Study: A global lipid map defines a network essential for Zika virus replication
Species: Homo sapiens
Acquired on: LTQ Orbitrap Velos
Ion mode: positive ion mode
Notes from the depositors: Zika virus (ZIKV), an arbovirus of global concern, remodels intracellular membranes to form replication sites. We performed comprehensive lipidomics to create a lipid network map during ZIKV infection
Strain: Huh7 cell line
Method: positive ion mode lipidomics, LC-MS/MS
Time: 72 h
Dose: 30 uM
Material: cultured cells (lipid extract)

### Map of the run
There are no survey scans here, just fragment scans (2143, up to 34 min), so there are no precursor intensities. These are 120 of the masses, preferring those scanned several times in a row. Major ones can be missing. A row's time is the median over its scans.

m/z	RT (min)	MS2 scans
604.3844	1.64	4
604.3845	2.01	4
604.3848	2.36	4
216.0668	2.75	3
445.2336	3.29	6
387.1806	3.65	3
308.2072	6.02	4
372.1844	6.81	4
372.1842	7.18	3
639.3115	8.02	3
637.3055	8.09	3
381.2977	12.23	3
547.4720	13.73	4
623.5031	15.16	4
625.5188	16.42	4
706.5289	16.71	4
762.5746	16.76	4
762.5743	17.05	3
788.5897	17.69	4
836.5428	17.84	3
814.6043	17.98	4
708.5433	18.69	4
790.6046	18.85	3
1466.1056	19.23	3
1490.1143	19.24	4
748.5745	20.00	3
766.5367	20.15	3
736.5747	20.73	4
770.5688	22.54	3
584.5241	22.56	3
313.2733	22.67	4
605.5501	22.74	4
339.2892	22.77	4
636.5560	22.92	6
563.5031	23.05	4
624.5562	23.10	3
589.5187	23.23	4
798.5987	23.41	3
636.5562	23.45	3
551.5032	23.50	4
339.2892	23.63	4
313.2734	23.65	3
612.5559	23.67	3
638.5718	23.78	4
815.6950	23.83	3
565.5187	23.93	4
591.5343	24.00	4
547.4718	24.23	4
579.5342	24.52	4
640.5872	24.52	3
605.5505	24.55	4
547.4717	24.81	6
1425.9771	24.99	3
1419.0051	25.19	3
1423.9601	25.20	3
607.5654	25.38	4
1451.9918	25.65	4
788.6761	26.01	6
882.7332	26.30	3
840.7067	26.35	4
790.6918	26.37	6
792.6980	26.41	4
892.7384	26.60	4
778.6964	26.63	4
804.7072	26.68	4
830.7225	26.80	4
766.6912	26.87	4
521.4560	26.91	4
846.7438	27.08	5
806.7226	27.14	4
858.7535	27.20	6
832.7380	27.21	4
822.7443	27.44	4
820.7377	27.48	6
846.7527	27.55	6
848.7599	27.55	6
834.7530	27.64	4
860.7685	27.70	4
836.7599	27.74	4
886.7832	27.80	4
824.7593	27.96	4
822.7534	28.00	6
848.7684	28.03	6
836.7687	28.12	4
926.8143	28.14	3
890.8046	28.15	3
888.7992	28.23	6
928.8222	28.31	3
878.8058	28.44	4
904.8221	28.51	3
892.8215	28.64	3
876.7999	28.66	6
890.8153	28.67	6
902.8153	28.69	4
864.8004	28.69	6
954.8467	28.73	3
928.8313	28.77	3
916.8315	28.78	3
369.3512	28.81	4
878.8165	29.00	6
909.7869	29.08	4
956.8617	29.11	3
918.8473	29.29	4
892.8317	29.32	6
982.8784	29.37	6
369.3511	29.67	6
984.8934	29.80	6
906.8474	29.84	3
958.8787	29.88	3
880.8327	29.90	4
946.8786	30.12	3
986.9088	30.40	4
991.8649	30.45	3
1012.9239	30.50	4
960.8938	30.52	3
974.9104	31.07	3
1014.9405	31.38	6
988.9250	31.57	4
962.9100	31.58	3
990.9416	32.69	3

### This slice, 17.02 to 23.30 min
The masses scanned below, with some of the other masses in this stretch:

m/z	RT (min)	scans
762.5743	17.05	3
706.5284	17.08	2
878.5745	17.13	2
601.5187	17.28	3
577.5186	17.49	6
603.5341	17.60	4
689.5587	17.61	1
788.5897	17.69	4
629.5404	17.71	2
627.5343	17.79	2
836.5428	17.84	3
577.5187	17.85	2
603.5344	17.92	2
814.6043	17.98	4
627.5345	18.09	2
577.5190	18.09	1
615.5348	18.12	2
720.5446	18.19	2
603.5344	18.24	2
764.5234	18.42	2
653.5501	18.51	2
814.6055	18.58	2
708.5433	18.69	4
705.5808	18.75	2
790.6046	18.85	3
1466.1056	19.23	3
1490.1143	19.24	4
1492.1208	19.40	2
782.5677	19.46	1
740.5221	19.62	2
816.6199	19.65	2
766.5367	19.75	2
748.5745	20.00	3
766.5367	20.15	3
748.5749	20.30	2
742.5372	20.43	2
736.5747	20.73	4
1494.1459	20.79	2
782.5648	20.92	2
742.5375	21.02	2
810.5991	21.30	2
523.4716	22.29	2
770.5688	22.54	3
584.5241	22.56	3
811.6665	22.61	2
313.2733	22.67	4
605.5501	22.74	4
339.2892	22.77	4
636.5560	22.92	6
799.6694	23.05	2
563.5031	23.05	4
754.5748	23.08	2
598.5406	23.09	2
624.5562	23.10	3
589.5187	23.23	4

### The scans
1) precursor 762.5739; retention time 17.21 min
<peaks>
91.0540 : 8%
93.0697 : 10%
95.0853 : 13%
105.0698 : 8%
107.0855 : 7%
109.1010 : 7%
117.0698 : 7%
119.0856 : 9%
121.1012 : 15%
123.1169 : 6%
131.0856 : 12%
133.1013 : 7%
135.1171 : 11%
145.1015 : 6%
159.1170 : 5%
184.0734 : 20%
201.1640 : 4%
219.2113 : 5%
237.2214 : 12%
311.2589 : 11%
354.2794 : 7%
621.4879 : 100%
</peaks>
Fragments with one fitting formula: 145.1015 C11H13+, 135.1171 C10H15+, 133.1013 C10H13+, 131.0856 C10H11+, 123.1169 C9H15+, 121.1012 C9H13+, 119.0856 C9H11+, 117.0698 C9H9+, 109.1010 C8H13+, 107.0855 C8H11+, 105.0698 C8H9+, 95.0853 C7H11+, 93.0697 C7H9+, 91.0540 C7H7+. No confident formula. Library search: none.

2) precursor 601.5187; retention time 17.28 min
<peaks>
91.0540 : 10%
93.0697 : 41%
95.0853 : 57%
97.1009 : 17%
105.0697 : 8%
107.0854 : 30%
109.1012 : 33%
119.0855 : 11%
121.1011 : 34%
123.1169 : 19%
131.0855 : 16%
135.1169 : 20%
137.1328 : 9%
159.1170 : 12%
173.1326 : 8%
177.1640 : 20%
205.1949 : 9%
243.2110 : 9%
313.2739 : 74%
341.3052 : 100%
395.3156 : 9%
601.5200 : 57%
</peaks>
Ion formula probably C39H69O4+.
Fragment ions:
  91.0540 C7H7+
  93.0697 C7H9+
  95.0853 C7H11+
  97.1009 C7H13+
  105.0697 C8H9+
  107.0854 C8H11+
  109.1012 C8H13+
  119.0855 C9H11+
  121.1011 C9H13+
  123.1169 C9H15+
  131.0855 C10H11+
  135.1169 C10H15+
  137.1328 C10H17+
  159.1170 C12H15+
  173.1326 C13H17+
  177.1640 C13H21+
  205.1949 C15H25+
  243.2110 C18H27+
  313.2739 C19H37O3+
  341.3052 C21H41O3+
  395.3156 C24H43O4+
  601.5200 C39H69O4+ (precursor)

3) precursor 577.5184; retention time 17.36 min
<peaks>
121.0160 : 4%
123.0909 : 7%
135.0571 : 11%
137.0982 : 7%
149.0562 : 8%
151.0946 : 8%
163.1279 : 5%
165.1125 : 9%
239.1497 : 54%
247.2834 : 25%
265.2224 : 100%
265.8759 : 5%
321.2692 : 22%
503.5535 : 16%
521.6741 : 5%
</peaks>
Ion formula probably C37H69O4+. This scan alone may not settle the call. Much of the strong signal is not assigned to this ion.

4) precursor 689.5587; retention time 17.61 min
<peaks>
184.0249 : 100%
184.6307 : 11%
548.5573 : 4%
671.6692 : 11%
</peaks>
Ion formula probably C38H78N2O6P+.

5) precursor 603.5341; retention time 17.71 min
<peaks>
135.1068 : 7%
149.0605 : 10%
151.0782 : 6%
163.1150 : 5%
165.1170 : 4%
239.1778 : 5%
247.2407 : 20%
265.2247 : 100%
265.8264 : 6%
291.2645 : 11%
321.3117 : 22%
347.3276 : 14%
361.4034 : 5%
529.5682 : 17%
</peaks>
Ion formula probably C39H71O4+. Much of the strong signal is not assigned to this ion.

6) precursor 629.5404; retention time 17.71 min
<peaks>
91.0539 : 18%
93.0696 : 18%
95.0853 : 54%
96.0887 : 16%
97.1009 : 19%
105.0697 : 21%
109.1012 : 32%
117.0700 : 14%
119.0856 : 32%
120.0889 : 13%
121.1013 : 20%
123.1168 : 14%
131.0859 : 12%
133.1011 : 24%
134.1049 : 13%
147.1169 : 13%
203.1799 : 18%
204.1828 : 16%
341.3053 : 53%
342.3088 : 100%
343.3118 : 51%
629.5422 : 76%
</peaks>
Ion formula probably C41H71O4+. The selected precursor is its M+2 isotope peak.

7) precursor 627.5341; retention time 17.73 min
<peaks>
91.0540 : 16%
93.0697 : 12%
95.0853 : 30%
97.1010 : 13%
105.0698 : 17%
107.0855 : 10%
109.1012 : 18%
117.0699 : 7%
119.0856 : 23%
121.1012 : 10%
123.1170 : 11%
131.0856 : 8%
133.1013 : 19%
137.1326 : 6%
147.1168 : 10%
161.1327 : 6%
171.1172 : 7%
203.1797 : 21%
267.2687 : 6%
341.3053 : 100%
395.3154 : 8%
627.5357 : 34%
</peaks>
Ion formula probably C41H71O4+.
Fragment ions:
  91.0540 C7H7+
  93.0697 C7H9+
  95.0853 C7H11+
  97.1010 C7H13+
  105.0698 C8H9+
  107.0855 C8H11+
  109.1012 C8H13+
  117.0699 C9H9+
  119.0856 C9H11+
  121.1012 C9H13+
  123.1170 C9H15+
  131.0856 C10H11+
  133.1013 C10H13+
  137.1326 C10H17+
  147.1168 C11H15+
  161.1327 C12H17+
  171.1172 C13H15+
  203.1797 C15H23+
  267.2687 C18H35O+
  341.3053 C21H41O3+
  395.3154 C24H43O4+
  627.5357 C41H71O4+ (precursor)

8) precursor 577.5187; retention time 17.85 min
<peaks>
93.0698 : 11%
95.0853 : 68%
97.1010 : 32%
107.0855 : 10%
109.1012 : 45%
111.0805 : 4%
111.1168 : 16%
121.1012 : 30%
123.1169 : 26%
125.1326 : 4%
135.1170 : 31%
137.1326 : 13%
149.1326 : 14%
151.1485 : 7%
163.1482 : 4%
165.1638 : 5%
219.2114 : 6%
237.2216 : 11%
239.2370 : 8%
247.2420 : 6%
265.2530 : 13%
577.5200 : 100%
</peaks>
The ion is C37H69O4+.
Fragment ions:
  93.0698 C7H9+
  95.0853 C7H11+
  97.1010 C7H13+
  107.0855 C8H11+
  109.1012 C8H13+
  111.0805 C7H11O+
  111.1168 C8H15+
  121.1012 C9H13+
  123.1169 C9H15+
  125.1326 C9H17+
  135.1170 C10H15+
  137.1326 C10H17+
  149.1326 C11H17+
  151.1485 C11H19+
  163.1482 C12H19+
  165.1638 C12H21+
  219.2114 C16H27+
  237.2216 C16H29O+
  239.2370 C16H31O+
  247.2420 C18H31+
  265.2530 C18H33O+
  577.5200 C37H69O4+ (precursor)

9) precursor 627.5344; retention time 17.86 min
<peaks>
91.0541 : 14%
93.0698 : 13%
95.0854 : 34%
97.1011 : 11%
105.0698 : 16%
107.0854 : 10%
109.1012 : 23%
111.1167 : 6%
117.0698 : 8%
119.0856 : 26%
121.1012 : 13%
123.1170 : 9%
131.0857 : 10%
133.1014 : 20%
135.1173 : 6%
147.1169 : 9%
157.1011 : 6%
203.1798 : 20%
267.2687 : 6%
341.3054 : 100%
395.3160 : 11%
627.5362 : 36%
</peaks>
The ion is C41H71O4+. Class: Glycerolipids.
Fragment ions:
  91.0541 C7H7+
  93.0698 C7H9+
  95.0854 C7H11+
  97.1011 C7H13+
  105.0698 C8H9+
  107.0854 C8H11+
  109.1012 C8H13+
  111.1167 C8H15+
  117.0698 C9H9+
  119.0856 C9H11+
  121.1012 C9H13+
  123.1170 C9H15+
  131.0857 C10H11+
  133.1014 C10H13+
  135.1173 C10H15+
  147.1169 C11H15+
  157.1011 C12H13+
  203.1798 C15H23+
  267.2687 C18H35O+
  341.3054 C21H41O3+
  395.3160 C24H43O4+
  627.5362 C41H71O4+ (precursor)

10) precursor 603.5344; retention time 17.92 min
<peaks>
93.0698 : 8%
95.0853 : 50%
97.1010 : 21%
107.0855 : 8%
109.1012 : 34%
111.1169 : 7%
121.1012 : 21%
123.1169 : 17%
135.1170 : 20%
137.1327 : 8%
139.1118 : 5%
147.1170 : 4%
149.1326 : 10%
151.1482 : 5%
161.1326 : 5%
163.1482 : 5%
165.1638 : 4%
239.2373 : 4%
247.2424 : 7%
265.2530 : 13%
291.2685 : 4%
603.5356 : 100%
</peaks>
Ion C39H71O4+, likely [M+H-H2O]+ of C39H72O5; structure open. Class: Glycerolipids.
Fragment ions:
  93.0698 C7H9+
  95.0853 C7H11+
  97.1010 C7H13+
  107.0855 C8H11+
  109.1012 C8H13+
  111.1169 C8H15+
  121.1012 C9H13+
  123.1169 C9H15+
  135.1170 C10H15+
  137.1327 C10H17+
  139.1118 C9H15O+
  147.1170 C11H15+
  149.1326 C11H17+
  151.1482 C11H19+
  161.1326 C12H17+
  163.1482 C12H19+
  165.1638 C12H21+
  239.2373 C16H31O+
  247.2424 C18H31+
  265.2530 C18H33O+
  291.2685 C20H35O+
  603.5356 C39H71O4+ (precursor)

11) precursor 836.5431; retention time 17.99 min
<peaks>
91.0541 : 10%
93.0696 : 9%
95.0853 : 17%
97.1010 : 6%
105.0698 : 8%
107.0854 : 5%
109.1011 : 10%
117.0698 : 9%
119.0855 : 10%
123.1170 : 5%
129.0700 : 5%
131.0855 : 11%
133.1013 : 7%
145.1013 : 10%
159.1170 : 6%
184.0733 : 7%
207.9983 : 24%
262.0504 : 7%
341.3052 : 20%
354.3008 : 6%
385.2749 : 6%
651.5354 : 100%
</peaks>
Level 3: PS 40:6 | C46H78NO10P | [M+H]+. Only the total of carbons and double bonds is known.
Fragment ions:
  91.0541 C7H7+
  93.0696 C7H9+
  95.0853 C7H11+
  97.1010 C7H13+
  105.0698 C8H9+
  107.0854 C8H11+
  109.1011 C8H13+
  117.0698 C9H9+
  119.0855 C9H11+
  123.1170 C9H15+
  129.0700 C10H9+
  131.0855 C10H11+
  133.1013 C10H13+
  145.1013 C11H13+
  159.1170 C12H15+
  341.3052 C21H41O3+
  354.3008 C21H40NO3+
  385.2749 C25H37O3+

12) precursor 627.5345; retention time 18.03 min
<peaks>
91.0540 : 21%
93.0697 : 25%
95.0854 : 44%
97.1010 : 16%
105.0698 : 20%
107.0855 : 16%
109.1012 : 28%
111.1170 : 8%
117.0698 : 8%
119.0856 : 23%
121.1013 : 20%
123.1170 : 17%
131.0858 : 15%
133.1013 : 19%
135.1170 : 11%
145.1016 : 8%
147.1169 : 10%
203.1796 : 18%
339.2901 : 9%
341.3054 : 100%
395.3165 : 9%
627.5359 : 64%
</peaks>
The ion is C41H71O4+.
Fragment ions:
  91.0540 C7H7+
  93.0697 C7H9+
  95.0854 C7H11+
  97.1010 C7H13+
  105.0698 C8H9+
  107.0855 C8H11+
  109.1012 C8H13+
  111.1170 C8H15+
  117.0698 C9H9+
  119.0856 C9H11+
  121.1013 C9H13+
  123.1170 C9H15+
  131.0858 C10H11+
  133.1013 C10H13+
  135.1170 C10H15+
  145.1016 C11H13+
  147.1169 C11H15+
  203.1796 C15H23+
  339.2901 C21H39O3+
  341.3054 C21H41O3+
  395.3165 C24H43O4+
  627.5359 C41H71O4+ (precursor)

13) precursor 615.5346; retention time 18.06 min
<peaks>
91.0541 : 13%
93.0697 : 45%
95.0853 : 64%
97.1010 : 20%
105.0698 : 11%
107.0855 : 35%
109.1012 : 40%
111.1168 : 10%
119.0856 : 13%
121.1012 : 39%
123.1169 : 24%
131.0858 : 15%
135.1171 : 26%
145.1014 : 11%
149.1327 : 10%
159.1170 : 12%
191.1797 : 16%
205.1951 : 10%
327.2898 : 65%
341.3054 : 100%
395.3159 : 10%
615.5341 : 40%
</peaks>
Ion formula probably C40H71O4+.
Fragment ions:
  91.0541 C7H7+
  93.0697 C7H9+
  95.0853 C7H11+
  97.1010 C7H13+
  105.0698 C8H9+
  107.0855 C8H11+
  109.1012 C8H13+
  111.1168 C8H15+
  119.0856 C9H11+
  121.1012 C9H13+
  123.1169 C9H15+
  131.0858 C10H11+
  135.1171 C10H15+
  145.1014 C11H13+
  149.1327 C11H17+
  159.1170 C12H15+
  191.1797 C14H23+
  205.1951 C15H25+
  327.2898 C20H39O3+
  341.3054 C21H41O3+
  395.3159 C24H43O4+
  615.5341 C40H71O4+ (precursor)

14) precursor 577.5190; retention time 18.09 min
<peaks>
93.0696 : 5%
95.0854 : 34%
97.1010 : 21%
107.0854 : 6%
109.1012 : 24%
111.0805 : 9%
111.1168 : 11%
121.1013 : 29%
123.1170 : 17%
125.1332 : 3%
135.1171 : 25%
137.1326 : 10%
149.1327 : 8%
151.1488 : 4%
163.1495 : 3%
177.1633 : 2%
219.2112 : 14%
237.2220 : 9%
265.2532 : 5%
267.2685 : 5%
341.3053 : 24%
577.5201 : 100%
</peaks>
The ion is C37H69O4+.
Fragment ions:
  93.0696 C7H9+
  95.0854 C7H11+
  97.1010 C7H13+
  107.0854 C8H11+
  109.1012 C8H13+
  111.0805 C7H11O+
  111.1168 C8H15+
  121.1013 C9H13+
  123.1170 C9H15+
  125.1332 C9H17+
  135.1171 C10H15+
  137.1326 C10H17+
  149.1327 C11H17+
  151.1488 C11H19+
  177.1633 C13H21+
  219.2112 C16H27+
  237.2220 C16H29O+
  265.2532 C18H33O+
  267.2685 C18H35O+
  341.3053 C21H41O3+
  577.5201 C37H69O4+ (precursor)

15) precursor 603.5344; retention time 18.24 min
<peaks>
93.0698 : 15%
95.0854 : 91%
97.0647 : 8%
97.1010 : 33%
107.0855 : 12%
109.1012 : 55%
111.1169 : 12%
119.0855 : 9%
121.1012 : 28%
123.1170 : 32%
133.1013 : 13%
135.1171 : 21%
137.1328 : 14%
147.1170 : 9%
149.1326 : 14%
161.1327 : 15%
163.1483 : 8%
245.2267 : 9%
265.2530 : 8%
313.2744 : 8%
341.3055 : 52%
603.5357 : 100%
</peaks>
The ion is C39H71O4+. Class: Glycerolipids.
Fragment ions:
  93.0698 C7H9+
  95.0854 C7H11+
  97.0647 C6H9O+
  97.1010 C7H13+
  107.0855 C8H11+
  109.1012 C8H13+
  111.1169 C8H15+
  119.0855 C9H11+
  121.1012 C9H13+
  123.1170 C9H15+
  133.1013 C10H13+
  135.1171 C10H15+
  137.1328 C10H17+
  147.1170 C11H15+
  149.1326 C11H17+
  161.1327 C12H17+
  163.1483 C12H19+
  245.2267 C18H29+
  265.2530 C18H33O+
  313.2744 C19H37O3+
  341.3055 C21H41O3+
  603.5357 C39H71O4+ (precursor)

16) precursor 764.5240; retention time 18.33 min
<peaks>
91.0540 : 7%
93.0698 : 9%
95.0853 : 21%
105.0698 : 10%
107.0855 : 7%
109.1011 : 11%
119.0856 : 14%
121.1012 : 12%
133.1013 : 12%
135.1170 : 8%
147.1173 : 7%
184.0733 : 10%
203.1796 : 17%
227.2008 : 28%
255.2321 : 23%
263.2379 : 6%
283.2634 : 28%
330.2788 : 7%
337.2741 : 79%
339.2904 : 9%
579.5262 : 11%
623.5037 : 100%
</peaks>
The ion is C43H75NO8P+. Class: Glycerophospholipids.
Fragment ions:
  91.0540 C7H7+
  93.0698 C7H9+
  95.0853 C7H11+
  105.0698 C8H9+
  107.0855 C8H11+
  109.1011 C8H13+
  119.0856 C9H11+
  121.1012 C9H13+
  133.1013 C10H13+
  135.1170 C10H15+
  147.1173 C11H15+
  184.0733 C5H15NO4P+
  203.1796 C15H23+
  227.2008 C14H27O2+
  255.2321 C16H31O2+
  263.2379 C18H31O+
  283.2634 C18H35O2+
  330.2788 C22H36NO+
  337.2741 C21H37O3+
  339.2904 C21H39O3+
  623.5037 C41H67O4+ (loss of C2H8NO4P)

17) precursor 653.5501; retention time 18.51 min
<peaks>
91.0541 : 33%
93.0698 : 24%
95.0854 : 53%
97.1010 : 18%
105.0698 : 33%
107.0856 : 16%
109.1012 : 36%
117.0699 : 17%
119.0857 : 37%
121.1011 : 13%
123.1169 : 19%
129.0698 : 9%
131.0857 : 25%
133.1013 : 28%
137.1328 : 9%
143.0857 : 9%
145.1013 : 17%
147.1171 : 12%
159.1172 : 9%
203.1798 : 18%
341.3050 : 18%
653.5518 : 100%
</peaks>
The ion is C43H73O4+.
Fragment ions:
  91.0541 C7H7+
  93.0698 C7H9+
  95.0854 C7H11+
  97.1010 C7H13+
  105.0698 C8H9+
  107.0856 C8H11+
  109.1012 C8H13+
  117.0699 C9H9+
  119.0857 C9H11+
  121.1011 C9H13+
  123.1169 C9H15+
  129.0698 C10H9+
  131.0857 C10H11+
  133.1013 C10H13+
  137.1328 C10H17+
  143.0857 C11H11+
  145.1013 C11H13+
  147.1171 C11H15+
  159.1172 C12H15+
  203.1798 C15H23+
  341.3050 C21H41O3+
  653.5518 C43H73O4+ (precursor)

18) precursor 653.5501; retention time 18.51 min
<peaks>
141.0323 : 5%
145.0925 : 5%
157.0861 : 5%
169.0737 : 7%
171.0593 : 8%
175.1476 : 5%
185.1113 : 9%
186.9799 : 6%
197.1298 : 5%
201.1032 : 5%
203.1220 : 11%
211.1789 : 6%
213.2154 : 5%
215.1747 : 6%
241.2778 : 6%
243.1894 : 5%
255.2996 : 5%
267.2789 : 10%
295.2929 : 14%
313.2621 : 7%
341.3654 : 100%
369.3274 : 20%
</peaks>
The ion is C43H73O4+. This scan alone may not settle the call. Much of the strong signal is not assigned to this ion.

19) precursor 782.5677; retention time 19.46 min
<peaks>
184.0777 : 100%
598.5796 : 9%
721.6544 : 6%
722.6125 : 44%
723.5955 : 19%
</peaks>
Ion formula probably C44H81NO8P+. This scan alone may not settle the call. Much of the strong signal is not assigned to this ion.

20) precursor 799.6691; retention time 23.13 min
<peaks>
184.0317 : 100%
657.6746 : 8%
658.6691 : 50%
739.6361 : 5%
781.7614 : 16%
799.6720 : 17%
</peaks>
Tentatively the lipid PE-Cer 44:1;O3 (C46H93N2O7P, [M+H-H2O]+). This scan alone may not settle the call.
Fragment ions:
  739.6361 C45H88O5P+ (loss of CH4N2O)
  799.6720 C46H92N2O6P+ (precursor)

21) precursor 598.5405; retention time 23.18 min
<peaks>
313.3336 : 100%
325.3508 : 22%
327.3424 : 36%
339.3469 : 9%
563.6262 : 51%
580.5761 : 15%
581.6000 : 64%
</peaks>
Ion formula probably C36H72NO5+. This scan alone may not settle the call. Much of the strong signal is not assigned to this ion.

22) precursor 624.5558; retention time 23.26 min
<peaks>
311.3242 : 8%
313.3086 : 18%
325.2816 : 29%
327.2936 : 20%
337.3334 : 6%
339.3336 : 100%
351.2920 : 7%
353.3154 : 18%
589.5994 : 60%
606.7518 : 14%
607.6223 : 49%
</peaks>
Ion formula probably C38H74NO5+. Much of the strong signal is not assigned to this ion.

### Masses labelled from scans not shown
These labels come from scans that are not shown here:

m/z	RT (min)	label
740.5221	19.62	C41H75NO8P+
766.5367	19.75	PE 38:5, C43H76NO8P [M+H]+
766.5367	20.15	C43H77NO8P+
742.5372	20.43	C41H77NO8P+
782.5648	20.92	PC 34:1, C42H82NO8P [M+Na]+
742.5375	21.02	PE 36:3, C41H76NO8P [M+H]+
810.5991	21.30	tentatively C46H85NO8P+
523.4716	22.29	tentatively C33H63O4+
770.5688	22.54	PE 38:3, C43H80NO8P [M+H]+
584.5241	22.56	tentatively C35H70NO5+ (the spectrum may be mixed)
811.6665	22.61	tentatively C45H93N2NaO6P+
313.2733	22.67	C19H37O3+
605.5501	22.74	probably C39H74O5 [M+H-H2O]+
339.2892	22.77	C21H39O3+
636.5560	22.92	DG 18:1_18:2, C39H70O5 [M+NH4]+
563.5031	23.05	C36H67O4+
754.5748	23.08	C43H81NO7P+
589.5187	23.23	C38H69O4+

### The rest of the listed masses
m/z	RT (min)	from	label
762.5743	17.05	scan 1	not assigned
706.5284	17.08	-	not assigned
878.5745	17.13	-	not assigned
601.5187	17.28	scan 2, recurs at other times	tentatively C39H69O4+ (perhaps background, or a peak's tail)
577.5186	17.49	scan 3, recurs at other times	tentatively C37H69O4+ (the spectrum may be mixed) (perhaps background, or a peak's tail)
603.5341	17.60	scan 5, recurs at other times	tentatively C39H71O4+ (the spectrum may be mixed) (perhaps background, or a peak's tail)
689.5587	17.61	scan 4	tentatively C38H78N2O6P+
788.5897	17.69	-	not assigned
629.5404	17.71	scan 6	perhaps an isotope peak of C41H71O4+
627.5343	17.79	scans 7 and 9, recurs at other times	tentatively C41H71O4+ (perhaps background, or a peak's tail)
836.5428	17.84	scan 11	PS 40:6, C46H78NO10P [M+H]+
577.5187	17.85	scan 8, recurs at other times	C37H69O4+ (perhaps background, or a peak's tail)
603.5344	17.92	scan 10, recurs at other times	probably C39H72O5 [M+H-H2O]+ (perhaps background, or a peak's tail)
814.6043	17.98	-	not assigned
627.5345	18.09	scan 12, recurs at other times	C41H71O4+ (perhaps background, or a peak's tail)
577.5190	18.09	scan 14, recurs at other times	C37H69O4+ (perhaps background, or a peak's tail)
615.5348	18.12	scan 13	tentatively C40H71O4+
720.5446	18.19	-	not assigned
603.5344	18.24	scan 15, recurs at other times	C39H71O4+ (perhaps background, or a peak's tail)
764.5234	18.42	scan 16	C43H75NO8P+
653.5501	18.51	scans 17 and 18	C43H73O4+
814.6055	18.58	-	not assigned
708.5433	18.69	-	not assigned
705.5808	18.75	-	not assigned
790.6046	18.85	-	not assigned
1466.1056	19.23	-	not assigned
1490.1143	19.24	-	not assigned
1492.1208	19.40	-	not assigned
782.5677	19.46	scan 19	tentatively C44H81NO8P+ (the spectrum may be mixed)
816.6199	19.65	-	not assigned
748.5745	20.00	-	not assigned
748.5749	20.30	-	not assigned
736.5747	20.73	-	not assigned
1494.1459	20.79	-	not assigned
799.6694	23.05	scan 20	tentatively PE-Cer 44:1;O3, C46H93N2O7P [M+H-H2O]+
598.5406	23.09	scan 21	tentatively C36H72NO5+ (the spectrum may be mixed)
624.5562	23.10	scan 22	tentatively C38H74NO5+ (the spectrum may be mixed)